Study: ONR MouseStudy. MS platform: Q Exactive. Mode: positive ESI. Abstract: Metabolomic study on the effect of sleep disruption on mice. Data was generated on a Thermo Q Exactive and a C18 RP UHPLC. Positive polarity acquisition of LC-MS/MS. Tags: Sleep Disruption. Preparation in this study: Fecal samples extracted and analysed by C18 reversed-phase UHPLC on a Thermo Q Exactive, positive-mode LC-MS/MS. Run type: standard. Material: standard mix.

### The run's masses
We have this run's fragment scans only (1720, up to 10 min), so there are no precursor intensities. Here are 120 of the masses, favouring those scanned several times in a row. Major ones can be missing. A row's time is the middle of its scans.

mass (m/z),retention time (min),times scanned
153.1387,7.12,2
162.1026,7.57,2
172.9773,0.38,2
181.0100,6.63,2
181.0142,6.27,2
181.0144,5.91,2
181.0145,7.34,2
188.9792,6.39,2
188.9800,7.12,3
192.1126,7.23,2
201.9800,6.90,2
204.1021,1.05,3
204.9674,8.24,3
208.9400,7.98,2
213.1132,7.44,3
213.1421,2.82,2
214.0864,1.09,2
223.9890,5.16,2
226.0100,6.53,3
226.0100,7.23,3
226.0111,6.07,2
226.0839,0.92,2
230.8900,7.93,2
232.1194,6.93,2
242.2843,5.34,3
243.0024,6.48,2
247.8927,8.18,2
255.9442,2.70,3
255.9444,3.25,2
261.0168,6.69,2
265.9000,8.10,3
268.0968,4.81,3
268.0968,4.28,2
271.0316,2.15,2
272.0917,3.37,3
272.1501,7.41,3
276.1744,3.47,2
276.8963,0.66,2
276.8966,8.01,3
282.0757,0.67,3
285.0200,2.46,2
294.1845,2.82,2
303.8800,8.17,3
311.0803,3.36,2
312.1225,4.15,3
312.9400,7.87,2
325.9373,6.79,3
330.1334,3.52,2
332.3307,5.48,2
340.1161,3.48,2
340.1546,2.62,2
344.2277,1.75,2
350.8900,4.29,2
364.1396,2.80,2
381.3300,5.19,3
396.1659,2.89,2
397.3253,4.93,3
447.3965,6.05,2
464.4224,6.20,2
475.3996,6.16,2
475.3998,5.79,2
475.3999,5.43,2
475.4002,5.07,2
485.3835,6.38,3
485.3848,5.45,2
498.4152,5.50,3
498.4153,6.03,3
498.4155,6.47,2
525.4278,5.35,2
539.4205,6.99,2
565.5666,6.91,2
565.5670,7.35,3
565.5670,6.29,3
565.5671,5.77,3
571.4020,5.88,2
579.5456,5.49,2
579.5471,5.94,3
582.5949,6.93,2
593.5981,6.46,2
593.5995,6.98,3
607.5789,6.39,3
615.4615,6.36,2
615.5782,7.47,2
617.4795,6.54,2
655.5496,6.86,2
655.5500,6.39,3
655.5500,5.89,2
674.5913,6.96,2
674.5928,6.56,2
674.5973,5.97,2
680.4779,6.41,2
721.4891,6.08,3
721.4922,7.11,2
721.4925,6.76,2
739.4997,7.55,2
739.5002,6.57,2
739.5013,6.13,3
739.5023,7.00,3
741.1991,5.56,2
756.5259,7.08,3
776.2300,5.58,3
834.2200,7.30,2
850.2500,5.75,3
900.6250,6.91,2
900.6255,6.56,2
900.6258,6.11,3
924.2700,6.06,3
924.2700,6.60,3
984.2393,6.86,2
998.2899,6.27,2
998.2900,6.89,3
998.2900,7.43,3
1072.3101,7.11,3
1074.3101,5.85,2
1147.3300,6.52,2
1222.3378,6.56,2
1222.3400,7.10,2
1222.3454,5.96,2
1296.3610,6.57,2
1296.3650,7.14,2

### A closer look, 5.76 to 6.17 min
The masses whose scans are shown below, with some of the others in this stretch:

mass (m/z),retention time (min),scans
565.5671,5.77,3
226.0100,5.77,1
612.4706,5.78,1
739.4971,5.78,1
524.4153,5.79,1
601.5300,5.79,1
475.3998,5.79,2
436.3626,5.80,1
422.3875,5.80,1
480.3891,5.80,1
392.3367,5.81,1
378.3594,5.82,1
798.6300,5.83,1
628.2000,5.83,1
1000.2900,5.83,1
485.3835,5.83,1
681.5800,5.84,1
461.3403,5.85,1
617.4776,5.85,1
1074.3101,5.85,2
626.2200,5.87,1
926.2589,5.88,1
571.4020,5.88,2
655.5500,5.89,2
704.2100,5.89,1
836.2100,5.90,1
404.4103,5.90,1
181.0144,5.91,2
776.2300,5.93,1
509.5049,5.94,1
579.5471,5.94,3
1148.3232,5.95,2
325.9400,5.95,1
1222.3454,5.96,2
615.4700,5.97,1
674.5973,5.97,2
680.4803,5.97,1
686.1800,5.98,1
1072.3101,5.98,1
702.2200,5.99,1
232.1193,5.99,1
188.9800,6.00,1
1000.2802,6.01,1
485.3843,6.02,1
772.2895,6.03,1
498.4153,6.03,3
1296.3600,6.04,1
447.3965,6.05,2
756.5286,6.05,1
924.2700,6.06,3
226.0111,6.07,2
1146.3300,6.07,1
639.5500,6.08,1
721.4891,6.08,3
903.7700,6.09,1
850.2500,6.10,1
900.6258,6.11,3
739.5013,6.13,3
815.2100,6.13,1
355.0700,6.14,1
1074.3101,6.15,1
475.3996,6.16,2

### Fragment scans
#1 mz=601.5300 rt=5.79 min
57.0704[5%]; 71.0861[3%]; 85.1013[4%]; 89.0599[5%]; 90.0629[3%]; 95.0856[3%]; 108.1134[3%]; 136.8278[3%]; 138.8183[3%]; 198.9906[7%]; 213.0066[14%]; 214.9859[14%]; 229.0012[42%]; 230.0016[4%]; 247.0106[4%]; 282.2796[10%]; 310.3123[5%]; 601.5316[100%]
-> Tentative composition C36H70N2NaO3+. This ion alone may not settle the call.

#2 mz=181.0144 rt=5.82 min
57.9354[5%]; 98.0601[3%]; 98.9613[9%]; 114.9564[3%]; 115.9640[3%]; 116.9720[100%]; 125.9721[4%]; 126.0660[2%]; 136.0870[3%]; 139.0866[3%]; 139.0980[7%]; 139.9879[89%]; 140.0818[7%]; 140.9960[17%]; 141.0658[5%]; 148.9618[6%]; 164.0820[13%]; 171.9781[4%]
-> Reads as nickel adduct ion (NiC6H9N3+). Estimated probability 0.54.

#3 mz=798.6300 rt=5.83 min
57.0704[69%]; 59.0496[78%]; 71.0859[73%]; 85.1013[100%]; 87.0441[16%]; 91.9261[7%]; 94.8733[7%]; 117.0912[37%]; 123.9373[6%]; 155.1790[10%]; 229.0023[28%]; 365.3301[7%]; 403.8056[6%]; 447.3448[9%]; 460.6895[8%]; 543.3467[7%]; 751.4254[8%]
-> Not annotated.

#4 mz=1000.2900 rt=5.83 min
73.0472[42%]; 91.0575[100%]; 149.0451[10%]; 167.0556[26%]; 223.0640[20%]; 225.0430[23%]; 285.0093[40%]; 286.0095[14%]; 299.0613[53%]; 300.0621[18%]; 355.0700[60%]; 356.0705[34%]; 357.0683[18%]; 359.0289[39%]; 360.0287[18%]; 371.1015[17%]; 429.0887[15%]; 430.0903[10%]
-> Reads as siloxane background ion. Estimated probability 0.95.

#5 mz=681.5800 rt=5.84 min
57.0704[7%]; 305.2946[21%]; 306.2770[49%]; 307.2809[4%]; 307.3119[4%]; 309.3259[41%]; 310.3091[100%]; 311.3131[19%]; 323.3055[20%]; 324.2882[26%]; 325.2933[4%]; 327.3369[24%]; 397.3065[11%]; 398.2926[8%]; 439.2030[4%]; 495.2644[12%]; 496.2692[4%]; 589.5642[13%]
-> C40H77N2O6+; most likely C40H76N2O6 as [M+H]+. No structure assigned. Estimated probability 0.74.
Fragment ions:
  57.0704 C4H9+
  305.2946 C20H37N2+
  307.3119 C20H39N2+
  309.3259 C20H41N2+
  310.3091 C20H40NO+
  323.3055 C20H39N2O+
  324.2882 C20H38NO2+
  327.3369 C20H43N2O+
  397.3065 C22H41N2O4+
  398.2926 C22H40NO5+
  589.5642 C38H73N2O2+ (C2H4O4 lost)

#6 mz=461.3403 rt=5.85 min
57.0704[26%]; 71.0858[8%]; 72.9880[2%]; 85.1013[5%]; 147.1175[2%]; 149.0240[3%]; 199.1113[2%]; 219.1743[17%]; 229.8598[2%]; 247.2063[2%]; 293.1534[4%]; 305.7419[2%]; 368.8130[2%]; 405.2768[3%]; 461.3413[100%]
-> Losses from the precursor: C4H8 to 405.2768. Ranked ion formulas (unconfirmed): C32H45O2+ 0.58. Assuming C32H45O2+: fragments: 405.2768 C28H37O2+, 293.1534 C20H21O2+, 247.2063 C17H27O+, 219.1743 C15H23O+, 199.1113 C14H15O+, 147.1175 C11H15+, 85.1013 C6H13+, 71.0858 C5H11+, 57.0704 C4H9+.

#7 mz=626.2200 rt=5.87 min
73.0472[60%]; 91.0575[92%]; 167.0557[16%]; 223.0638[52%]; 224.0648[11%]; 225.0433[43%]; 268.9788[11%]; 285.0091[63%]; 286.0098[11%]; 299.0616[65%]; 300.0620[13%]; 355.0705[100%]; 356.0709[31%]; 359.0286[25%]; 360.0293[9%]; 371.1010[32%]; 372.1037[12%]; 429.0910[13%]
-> Reads as siloxane background ion. Estimated probability 0.95.

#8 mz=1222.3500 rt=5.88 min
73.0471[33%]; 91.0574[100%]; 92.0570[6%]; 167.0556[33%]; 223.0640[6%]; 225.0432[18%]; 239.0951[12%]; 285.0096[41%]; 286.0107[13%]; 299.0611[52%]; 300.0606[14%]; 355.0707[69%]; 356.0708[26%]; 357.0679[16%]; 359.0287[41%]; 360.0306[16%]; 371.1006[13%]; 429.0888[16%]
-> Reads as siloxane background ion. Estimated probability 0.95.

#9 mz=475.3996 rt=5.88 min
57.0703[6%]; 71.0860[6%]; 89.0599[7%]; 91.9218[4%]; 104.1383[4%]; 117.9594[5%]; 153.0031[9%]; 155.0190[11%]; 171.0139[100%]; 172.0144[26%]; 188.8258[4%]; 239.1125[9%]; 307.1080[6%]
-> Unassigned.

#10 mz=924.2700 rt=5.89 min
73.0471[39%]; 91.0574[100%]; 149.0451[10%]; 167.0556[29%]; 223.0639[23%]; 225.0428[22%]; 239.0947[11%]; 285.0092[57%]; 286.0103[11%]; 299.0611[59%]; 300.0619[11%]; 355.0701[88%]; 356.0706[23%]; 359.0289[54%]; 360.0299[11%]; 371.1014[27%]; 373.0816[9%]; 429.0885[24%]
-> Reads as siloxane background ion. Estimated probability 0.95.

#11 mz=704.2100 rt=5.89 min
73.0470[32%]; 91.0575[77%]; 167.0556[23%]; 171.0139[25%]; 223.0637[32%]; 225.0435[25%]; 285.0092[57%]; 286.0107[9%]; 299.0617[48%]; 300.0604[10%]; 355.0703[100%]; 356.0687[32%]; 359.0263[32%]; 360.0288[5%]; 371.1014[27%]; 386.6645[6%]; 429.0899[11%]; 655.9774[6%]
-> Reads as siloxane background ion. Estimated probability 0.95.

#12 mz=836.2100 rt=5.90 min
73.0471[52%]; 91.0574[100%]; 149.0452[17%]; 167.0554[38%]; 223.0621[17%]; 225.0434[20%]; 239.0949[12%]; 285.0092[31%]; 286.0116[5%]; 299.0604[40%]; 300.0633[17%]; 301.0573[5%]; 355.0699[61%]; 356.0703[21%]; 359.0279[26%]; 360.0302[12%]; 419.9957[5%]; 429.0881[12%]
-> Reads as siloxane background ion. Estimated probability 0.95.

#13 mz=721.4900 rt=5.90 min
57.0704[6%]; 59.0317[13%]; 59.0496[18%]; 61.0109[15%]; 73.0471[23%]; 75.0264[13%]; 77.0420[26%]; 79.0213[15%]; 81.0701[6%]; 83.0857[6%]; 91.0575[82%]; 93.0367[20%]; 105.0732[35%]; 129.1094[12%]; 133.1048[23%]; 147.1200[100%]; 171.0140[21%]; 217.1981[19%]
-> No confident match or formula.

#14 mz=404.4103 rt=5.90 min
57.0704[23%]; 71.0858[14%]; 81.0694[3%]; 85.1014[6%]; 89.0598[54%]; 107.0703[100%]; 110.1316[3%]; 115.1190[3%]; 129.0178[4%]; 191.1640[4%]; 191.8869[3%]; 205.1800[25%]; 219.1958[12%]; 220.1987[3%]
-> Tentatively 2-(2-icosoxyethoxy)ethanol, CCCCCCCCCCCCCCCCCCCCOCCOCCO or a related isomer (C24H50O3, [M+NH4]+). Estimated probability 0.65.
Fragment ions:
  57.0704 C4H9+
  71.0858 C5H11+
  85.1014 C6H13+
  107.0703 C4H11O3+
  191.1640 C10H23O3+
  205.1800 C11H25O3+ (C13H29N lost)
  219.1958 C12H27O3+ (C12H27N lost)

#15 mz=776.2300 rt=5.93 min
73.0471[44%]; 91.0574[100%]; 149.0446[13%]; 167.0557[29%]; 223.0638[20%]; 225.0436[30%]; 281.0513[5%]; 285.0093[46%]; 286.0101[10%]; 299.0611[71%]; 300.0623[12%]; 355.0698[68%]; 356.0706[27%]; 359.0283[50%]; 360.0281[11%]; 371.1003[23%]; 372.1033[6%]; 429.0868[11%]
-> Reads as siloxane background ion. Estimated probability 0.95.

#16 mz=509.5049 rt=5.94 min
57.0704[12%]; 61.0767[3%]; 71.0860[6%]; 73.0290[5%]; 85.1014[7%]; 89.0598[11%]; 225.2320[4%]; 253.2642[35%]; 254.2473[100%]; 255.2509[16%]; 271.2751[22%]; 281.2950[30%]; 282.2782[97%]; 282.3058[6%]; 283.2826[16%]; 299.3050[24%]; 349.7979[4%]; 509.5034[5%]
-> [M+H]+ of C32H64N2O2; probably N-[2-(tetradecanoylamino)ethyl]hexadecanamide, CCCCCCCCCCCCCCCC(=O)NCCNC(=O)CCCCCCCCCCCCC or a near isomer. Estimated probability 0.78.
Fragment ions:
  57.0704 C4H9+
  71.0860 C5H11+
  73.0290 C3H5O2+
  85.1014 C6H13+
  253.2642 C16H33N2+
  254.2473 C16H32NO+
  271.2751 C16H35N2O+
  281.2950 C18H37N2+
  282.2782 C18H36NO+
  299.3050 C18H39N2O+
  509.5034 precursor

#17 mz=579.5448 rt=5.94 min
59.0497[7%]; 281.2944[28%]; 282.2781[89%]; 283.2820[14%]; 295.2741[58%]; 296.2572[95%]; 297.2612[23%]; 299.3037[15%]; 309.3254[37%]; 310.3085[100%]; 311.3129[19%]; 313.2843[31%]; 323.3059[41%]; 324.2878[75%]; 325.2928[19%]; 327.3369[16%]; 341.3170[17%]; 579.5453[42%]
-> C36H71N2O3+; most likely C36H70N2O3 as [M+H]+. No structure assigned. Estimated probability 0.80.
Fragment ions:
  59.0497 C3H7O+
  281.2944 C18H37N2+
  282.2781 C18H36NO+
  295.2741 C18H35N2O+
  296.2572 C18H34NO2+
  309.3254 C20H41N2+
  313.2843 C18H37N2O2+
  323.3059 C20H39N2O+
  327.3369 C20H43N2O+
  341.3170 C20H41N2O2+
  579.5453 precursor
Structure candidates for C36H70N2O3 [M+H]+, most likely first:
  CCCCCCCCCCCCCCCC(=O)NCCN(C(C)=O)C(=O)CCCCCCCCCCCCCCC (in silico): 13%
  CCCCCCCCCCCCCCCC(=O)N(CCNC(C)=O)C(=O)CCCCCCCCCCCCCCC (in silico): 3%
  other: 84%

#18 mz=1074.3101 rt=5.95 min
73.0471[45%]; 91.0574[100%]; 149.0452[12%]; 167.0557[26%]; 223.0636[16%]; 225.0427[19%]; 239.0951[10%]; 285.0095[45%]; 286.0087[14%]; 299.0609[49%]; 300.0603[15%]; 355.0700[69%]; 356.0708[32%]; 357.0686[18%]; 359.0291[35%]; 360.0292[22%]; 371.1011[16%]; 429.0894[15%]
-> Reads as siloxane background ion. Estimated probability 0.95.

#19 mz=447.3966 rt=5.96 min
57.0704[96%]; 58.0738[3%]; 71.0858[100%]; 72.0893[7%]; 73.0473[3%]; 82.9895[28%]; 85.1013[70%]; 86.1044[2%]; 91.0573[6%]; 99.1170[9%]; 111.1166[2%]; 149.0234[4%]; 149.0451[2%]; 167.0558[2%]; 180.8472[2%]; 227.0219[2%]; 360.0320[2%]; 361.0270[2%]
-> C26H56O3P+; most likely C26H55O3P as [M+H]+. No structure assigned. Estimated probability 0.88.
Fragment ions:
  57.0704 C4H9+
  71.0858 C5H11+
  82.9895 H4O3P+
  85.1013 C6H13+
  99.1170 C7H15+

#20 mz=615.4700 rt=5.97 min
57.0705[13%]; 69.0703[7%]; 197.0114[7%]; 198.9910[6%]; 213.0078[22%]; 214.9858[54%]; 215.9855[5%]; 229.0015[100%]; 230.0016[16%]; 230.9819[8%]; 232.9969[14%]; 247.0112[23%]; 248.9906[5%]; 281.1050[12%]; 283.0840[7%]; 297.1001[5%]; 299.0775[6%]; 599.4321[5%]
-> Not annotated.

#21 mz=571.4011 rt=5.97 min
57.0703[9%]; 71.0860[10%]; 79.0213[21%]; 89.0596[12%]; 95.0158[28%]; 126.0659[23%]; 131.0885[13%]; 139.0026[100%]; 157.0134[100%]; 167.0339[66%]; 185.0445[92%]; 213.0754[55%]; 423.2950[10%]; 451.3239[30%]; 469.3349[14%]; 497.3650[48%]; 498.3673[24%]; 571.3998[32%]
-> No confident match or formula.

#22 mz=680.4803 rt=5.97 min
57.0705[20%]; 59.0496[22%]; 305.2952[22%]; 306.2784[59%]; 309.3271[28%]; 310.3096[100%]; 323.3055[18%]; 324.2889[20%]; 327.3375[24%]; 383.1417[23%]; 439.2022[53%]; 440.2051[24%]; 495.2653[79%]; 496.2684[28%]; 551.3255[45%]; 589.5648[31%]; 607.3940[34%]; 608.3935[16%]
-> Tentative composition C42H67NO4P+. Estimated probability 0.81.
Fragment ions:
  57.0705 C4H9+
  59.0496 C3H7O+
  306.2784 C20H36NO+
  310.3096 C20H40NO+
  383.1417 C22H24O4P+
  439.2022 C26H32O4P+
  495.2653 C30H40O4P+ (C12H27N lost)
  551.3255 C34H48O4P+ (C8H19N lost)
  607.3940 C38H56O4P+ (C4H11N lost)

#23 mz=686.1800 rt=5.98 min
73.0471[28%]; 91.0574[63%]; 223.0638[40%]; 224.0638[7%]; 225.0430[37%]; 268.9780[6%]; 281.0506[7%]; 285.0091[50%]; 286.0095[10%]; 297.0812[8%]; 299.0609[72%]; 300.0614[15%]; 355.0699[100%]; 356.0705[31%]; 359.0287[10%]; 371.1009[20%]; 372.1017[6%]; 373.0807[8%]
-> Reads as siloxane background ion. Estimated probability 0.95.

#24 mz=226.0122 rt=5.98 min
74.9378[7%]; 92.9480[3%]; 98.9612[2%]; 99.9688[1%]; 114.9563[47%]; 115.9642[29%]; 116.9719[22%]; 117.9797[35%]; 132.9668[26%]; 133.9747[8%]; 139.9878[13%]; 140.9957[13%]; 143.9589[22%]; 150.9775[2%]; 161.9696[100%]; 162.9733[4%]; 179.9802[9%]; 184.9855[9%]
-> Reads as inorganic or metal-containing ion. Estimated probability 0.80.

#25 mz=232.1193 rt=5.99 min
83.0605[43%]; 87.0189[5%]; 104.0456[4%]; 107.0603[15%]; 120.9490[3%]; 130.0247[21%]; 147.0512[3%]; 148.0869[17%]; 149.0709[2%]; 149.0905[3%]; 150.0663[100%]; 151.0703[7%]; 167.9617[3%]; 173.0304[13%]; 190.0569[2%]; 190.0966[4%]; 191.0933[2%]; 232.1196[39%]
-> C11H14N5O+; most likely C11H13N5O as [M+H]+. No structure assigned. Estimated probability 0.84.
Fragment ions:
  83.0605 C4H7N2+ (C7H7N3O lost)
  107.0603 C6H7N2+ (C5H7N3O lost)
  148.0869 C8H10N3+ (C3H4N2O lost)
  150.0663 C7H8N3O+ (C4H6N2 lost)
  232.1196 precursor

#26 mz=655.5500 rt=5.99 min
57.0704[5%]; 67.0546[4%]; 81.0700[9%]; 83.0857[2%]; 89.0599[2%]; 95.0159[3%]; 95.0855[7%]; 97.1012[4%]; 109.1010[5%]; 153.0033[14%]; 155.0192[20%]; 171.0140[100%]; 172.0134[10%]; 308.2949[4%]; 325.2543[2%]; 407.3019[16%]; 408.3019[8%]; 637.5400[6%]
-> Not annotated.

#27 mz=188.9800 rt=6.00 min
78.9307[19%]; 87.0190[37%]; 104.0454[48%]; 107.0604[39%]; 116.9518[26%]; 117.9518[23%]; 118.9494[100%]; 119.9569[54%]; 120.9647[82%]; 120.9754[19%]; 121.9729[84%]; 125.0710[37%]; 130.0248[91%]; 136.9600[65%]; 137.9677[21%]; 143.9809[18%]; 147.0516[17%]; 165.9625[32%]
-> Reads as inorganic or metal-containing ion. Estimated probability 0.80.

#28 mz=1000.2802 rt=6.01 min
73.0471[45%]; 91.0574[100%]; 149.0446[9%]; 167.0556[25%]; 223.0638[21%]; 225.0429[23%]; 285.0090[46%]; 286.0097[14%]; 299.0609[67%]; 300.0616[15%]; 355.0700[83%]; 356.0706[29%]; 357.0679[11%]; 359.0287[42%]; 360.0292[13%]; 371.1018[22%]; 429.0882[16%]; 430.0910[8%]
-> Reads as siloxane background ion. Estimated probability 0.95.

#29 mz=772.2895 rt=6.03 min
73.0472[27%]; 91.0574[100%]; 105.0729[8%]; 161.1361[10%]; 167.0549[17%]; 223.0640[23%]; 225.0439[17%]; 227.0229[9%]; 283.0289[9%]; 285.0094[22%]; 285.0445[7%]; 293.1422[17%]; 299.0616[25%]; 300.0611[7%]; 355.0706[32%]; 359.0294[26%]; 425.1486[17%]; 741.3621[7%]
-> Reads as siloxane background ion. Estimated probability 0.95.

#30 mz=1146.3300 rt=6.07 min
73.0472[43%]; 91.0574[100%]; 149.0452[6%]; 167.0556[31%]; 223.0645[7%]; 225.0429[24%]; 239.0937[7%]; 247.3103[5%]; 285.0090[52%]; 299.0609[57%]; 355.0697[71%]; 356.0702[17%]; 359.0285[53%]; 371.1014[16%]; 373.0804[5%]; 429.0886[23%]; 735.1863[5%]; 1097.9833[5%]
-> Reads as siloxane background ion. Estimated probability 0.95.

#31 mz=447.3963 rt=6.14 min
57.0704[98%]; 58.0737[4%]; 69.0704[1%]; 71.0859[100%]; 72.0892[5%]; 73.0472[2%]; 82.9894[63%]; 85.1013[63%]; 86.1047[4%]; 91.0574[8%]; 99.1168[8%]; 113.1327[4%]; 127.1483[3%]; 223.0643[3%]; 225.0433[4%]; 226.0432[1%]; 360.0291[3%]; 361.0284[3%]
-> C26H56O3P+; most likely C26H55O3P as [M+H]+. No structure assigned. Estimated probability 0.88.
Fragment ions:
  57.0704 C4H9+
  71.0859 C5H11+
  82.9894 H4O3P+
  85.1013 C6H13+
  99.1168 C7H15+

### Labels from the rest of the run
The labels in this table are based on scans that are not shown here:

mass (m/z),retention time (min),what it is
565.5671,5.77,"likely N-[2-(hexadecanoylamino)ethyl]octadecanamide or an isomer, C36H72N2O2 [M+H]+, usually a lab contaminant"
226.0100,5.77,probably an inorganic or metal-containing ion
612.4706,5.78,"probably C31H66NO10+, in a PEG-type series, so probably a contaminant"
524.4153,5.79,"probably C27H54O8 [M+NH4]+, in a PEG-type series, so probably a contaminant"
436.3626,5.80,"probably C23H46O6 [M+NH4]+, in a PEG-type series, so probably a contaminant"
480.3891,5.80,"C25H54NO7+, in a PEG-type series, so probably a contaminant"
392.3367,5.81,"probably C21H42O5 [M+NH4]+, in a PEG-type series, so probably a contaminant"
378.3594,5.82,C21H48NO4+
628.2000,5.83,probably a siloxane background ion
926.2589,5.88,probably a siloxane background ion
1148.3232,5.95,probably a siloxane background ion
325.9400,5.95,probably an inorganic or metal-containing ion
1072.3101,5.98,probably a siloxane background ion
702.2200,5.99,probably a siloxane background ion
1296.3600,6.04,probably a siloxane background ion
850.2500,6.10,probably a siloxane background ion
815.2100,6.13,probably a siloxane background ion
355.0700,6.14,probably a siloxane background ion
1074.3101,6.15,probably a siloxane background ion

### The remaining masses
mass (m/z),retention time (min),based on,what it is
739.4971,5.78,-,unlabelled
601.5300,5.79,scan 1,tentatively C36H70N2NaO3+
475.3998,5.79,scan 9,unlabelled
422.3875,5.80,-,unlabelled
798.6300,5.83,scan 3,unlabelled
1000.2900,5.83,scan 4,probably a siloxane background ion
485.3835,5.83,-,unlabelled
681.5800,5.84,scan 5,probably C40H76N2O6 [M+H]+
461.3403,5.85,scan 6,unlabelled
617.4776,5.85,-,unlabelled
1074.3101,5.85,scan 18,probably a siloxane background ion
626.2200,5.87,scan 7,probably a siloxane background ion
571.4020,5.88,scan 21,unlabelled
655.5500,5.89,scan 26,unlabelled
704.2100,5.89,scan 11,probably a siloxane background ion
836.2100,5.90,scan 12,probably a siloxane background ion
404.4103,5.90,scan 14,"tentatively 2-(2-icosoxyethoxy)ethanol or an isomer, C24H50O3 [M+NH4]+, usually a lab contaminant"
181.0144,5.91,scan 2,probably a nickel adduct ion
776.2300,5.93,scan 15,probably a siloxane background ion
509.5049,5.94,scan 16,"likely N-[2-(tetradecanoylamino)ethyl]hexadecanamide or an isomer, C32H64N2O2 [M+H]+, usually a lab contaminant"
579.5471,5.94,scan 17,probably C36H70N2O3 [M+H]+
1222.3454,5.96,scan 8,probably a siloxane background ion
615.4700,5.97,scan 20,unlabelled
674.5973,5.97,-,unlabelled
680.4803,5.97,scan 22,tentatively C42H67NO4P+
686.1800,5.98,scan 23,probably a siloxane background ion
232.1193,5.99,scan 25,probably C11H13N5O [M+H]+
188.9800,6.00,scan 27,probably an inorganic or metal-containing ion
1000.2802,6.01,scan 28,probably a siloxane background ion
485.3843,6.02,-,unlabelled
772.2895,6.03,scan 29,probably a siloxane background ion
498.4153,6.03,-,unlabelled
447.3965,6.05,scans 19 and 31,probably C26H55O3P [M+H]+
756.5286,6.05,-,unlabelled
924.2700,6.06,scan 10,probably a siloxane background ion
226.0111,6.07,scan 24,probably an inorganic or metal-containing ion
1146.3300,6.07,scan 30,probably a siloxane background ion
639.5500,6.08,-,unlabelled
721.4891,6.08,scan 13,unlabelled
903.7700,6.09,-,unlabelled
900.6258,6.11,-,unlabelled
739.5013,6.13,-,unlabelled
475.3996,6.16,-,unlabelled